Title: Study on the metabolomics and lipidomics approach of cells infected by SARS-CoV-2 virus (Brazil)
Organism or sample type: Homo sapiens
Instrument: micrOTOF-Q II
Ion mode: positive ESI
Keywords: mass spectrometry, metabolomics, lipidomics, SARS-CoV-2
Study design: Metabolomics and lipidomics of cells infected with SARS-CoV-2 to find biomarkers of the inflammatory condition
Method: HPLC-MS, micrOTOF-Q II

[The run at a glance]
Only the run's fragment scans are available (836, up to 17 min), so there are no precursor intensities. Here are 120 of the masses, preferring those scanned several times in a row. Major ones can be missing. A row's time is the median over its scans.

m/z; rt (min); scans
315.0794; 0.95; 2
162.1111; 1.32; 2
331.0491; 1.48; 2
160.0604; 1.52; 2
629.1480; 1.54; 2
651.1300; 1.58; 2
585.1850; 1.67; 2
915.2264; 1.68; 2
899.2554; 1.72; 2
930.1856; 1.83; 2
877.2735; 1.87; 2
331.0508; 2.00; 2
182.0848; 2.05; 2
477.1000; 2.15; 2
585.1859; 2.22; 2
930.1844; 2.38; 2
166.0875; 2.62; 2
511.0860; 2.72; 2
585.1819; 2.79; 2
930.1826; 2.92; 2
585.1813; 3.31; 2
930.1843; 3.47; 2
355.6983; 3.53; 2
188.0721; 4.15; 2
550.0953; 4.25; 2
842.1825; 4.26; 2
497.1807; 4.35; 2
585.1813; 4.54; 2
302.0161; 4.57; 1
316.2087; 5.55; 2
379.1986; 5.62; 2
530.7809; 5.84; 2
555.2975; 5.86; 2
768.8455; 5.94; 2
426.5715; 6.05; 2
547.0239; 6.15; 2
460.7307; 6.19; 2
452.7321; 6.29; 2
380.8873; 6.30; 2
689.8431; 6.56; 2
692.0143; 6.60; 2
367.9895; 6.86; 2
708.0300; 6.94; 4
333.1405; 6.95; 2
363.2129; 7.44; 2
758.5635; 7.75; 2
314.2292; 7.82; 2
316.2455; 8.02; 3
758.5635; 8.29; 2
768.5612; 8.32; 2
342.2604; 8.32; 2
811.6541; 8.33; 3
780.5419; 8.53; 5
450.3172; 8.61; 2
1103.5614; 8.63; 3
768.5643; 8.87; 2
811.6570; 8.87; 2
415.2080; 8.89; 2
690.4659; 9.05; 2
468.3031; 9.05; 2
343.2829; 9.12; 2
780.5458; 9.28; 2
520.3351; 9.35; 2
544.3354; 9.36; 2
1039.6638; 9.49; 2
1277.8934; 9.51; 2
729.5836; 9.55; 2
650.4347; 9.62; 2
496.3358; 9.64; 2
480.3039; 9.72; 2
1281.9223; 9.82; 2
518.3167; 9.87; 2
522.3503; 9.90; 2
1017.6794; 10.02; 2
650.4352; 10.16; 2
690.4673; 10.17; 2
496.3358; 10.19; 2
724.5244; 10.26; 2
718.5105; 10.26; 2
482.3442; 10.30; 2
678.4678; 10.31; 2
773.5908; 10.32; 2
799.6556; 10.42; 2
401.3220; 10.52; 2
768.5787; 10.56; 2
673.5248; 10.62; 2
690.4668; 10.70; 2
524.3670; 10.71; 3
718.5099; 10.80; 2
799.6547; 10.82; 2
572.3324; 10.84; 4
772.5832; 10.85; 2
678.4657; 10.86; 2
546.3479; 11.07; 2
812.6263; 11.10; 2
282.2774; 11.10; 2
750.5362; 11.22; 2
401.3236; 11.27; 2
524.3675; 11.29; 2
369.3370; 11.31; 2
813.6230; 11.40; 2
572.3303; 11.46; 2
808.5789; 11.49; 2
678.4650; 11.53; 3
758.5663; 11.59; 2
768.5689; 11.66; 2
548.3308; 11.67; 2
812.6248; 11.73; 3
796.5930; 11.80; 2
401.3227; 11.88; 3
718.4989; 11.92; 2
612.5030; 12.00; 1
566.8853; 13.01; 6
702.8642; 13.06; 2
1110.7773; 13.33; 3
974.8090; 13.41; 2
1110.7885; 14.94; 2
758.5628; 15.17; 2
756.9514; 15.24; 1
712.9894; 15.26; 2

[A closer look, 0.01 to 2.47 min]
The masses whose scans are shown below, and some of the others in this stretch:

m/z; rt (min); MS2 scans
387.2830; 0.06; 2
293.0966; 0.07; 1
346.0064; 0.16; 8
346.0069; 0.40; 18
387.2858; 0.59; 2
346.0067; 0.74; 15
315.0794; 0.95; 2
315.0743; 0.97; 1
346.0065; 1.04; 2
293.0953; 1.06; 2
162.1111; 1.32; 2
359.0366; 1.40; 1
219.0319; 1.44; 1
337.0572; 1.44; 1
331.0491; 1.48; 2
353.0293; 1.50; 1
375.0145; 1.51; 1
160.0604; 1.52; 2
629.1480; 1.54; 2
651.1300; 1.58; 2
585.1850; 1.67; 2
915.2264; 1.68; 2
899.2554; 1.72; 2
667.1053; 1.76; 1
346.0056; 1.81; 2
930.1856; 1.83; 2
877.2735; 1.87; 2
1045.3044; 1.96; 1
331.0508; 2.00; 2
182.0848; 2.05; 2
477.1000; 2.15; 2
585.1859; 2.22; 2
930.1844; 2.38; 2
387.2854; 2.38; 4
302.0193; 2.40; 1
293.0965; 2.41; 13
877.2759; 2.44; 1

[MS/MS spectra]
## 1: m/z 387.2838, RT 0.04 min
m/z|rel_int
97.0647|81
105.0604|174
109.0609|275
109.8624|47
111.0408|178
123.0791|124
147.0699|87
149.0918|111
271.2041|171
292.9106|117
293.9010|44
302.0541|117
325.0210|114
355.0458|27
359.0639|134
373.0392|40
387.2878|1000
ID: Best ion formula, uncertain: C25H39O3+. This scan alone may not settle the call.

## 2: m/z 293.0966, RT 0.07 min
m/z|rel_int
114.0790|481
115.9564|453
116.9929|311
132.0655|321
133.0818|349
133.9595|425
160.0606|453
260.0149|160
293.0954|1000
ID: Tentatively EDTA, O=C(O)CN(CCN(CC(=O)O)CC(=O)O)CC(=O)O (C10H16N2O8, [M+H]+). Likely class: Carboxylic acids and derivatives.
Ranked candidates for C10H16N2O8 [M+H]+: EDTA, O=C(O)CN(CCN(CC(=O)O)CC(=O)O)CC(=O)O 69% | other 31%
Assigned peaks: 293.0954 C10H17N2O8+ precursor | 160.0606 C6H10NO4+ | 132.0655 C5H10NO3+ | 116.9929 C2HN2O4+

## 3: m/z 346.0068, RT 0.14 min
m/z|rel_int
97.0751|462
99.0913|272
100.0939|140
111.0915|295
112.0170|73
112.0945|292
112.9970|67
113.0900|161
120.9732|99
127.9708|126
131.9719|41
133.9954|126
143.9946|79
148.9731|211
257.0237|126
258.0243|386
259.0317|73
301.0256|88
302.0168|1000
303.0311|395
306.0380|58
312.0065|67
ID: Neutral losses: CO2 to 302.0168. Small ions: 111.0915 C6H11N2+, 99.0913 C5H11N2+, 97.0751 C5H9N2+.

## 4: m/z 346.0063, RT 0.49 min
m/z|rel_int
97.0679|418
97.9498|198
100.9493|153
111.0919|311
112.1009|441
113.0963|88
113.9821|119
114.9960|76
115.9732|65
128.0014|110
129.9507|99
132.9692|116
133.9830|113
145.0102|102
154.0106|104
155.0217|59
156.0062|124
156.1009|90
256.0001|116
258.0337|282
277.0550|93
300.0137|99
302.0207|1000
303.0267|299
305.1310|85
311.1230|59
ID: Small ions: 113.0963 C7H13O+, 111.0919 C6H11N2+.

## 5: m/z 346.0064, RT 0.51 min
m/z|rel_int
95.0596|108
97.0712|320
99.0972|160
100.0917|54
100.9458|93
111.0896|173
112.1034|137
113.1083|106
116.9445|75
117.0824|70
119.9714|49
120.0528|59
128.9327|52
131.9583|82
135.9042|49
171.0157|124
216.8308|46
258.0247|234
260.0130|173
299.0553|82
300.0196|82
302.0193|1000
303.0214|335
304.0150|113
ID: Neutral losses: CO2 to 302.0193. Small ions: 95.0596 C5H7N2+.

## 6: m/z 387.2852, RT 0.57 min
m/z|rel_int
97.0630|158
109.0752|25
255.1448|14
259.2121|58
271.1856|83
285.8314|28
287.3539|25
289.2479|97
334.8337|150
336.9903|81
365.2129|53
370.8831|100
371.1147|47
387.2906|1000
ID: Best ion formula, uncertain: C25H39O3+. This scan alone may not settle the call.

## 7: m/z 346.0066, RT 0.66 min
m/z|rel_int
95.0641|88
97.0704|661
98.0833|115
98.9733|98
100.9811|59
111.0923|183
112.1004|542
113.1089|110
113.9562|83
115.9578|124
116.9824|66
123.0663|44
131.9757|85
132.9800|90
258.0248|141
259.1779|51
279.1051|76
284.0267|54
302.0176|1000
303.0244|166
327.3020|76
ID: Neutral losses: CO2 to 302.0176. Small ions: 111.0923 C6H11N2+.

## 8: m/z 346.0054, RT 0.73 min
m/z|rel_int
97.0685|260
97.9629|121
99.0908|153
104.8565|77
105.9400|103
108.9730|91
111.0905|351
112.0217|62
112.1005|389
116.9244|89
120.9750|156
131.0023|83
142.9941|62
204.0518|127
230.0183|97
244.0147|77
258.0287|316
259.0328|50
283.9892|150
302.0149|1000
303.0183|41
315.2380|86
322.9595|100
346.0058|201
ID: Neutral losses: CO2 to 302.0149. Small ions: 99.0908 C5H11N2+.

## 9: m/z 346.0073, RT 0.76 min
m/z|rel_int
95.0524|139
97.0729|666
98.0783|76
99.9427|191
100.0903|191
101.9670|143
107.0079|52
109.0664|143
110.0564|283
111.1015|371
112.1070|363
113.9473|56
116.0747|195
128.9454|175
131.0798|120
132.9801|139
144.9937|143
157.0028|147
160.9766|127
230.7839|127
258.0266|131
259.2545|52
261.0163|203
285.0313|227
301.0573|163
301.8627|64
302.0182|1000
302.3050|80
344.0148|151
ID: Neutral losses: CO2 to 302.0182. Small ions: 131.0798 C5H11N2O2+.

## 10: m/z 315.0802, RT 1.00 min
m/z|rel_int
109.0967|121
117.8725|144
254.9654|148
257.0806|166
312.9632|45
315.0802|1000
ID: Best ion formula, uncertain: C10H16N2NaO8+. Another ion of the same compound would help confirm this.

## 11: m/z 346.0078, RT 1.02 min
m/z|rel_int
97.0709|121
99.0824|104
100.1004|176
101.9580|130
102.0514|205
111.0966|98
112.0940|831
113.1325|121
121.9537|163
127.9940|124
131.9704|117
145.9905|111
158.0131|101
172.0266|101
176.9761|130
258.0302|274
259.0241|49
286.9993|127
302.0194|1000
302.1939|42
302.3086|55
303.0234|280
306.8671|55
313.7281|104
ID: Neutral losses: CO2 to 302.0194. Small ions: 113.1325 C8H17+.

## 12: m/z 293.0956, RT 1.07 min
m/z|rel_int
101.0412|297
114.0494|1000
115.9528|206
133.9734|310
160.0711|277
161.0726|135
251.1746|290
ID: The ion is C10H17N2O8+. This scan alone may not settle the call. Some main peaks are unassigned, so the spectrum may be mixed.

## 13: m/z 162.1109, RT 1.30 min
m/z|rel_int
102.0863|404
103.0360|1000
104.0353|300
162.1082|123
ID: The ion is C7H16NO3+. This scan alone may not settle the call. Some main peaks are unassigned, so the spectrum may be mixed.

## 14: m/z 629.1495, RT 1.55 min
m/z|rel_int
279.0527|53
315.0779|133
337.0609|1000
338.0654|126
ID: Formula candidates: C30H29O15+, score 0.14.

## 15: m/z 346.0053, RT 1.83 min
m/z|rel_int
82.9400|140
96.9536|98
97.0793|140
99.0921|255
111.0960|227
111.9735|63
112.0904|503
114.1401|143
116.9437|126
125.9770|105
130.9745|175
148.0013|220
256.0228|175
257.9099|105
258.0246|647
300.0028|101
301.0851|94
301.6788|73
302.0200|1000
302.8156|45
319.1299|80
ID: Neutral losses: CH2O2 to 300.0028. Small ions: 99.0921 C5H11N2+.

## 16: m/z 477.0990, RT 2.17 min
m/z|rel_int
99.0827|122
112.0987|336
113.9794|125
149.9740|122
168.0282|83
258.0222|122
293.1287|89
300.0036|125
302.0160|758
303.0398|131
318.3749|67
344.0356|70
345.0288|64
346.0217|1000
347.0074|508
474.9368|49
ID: Formula candidates: C16H22N4O11P+, score 0.13.

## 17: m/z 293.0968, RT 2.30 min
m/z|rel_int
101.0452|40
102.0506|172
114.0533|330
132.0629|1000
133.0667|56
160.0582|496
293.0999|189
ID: Best ion formula, uncertain: C10H17N2O8+. This scan alone may not settle the call.

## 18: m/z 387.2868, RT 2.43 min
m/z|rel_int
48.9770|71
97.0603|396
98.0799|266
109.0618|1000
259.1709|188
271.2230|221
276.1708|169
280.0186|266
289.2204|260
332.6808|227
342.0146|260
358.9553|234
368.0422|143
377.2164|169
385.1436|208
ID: Best ion formula, uncertain: C25H39O3+. Some main peaks are unassigned, so the spectrum may be mixed.

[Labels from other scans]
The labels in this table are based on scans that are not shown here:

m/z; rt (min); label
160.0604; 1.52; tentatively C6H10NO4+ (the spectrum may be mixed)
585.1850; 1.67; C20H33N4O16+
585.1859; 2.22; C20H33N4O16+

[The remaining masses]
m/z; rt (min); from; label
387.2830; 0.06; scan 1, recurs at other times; tentatively C25H39O3+ (perhaps background, or a peak's tail)
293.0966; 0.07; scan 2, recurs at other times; tentatively EDTA, C10H16N2O8 [M+H]+, usually a lab contaminant (perhaps background, or a peak's tail)
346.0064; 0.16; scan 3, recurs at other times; no label (perhaps background, or a peak's tail)
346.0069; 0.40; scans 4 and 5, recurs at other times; no label (perhaps background, or a peak's tail)
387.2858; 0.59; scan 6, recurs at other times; tentatively C25H39O3+ (perhaps background, or a peak's tail)
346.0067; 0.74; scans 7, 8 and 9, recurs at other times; no label (perhaps background, or a peak's tail)
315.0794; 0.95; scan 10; tentatively C10H16N2NaO8+
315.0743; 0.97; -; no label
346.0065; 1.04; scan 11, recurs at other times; no label (perhaps background, or a peak's tail)
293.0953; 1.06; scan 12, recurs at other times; probably C10H17N2O8+ (the spectrum may be mixed) (perhaps background, or a peak's tail)
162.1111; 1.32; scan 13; probably C7H16NO3+ (the spectrum may be mixed)
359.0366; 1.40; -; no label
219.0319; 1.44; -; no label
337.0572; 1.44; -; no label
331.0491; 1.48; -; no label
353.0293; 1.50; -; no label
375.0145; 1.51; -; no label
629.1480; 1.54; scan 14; no label
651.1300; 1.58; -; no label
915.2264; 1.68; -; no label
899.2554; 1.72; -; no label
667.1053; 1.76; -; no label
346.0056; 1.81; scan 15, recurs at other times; no label (perhaps background, or a peak's tail)
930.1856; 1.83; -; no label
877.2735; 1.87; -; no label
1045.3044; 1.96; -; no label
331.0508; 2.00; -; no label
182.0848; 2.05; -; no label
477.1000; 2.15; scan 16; no label
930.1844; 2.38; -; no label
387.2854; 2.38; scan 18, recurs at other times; tentatively C25H39O3+ (the spectrum may be mixed) (perhaps background, or a peak's tail)
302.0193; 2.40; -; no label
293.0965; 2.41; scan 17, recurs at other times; tentatively C10H17N2O8+ (perhaps background, or a peak's tail)
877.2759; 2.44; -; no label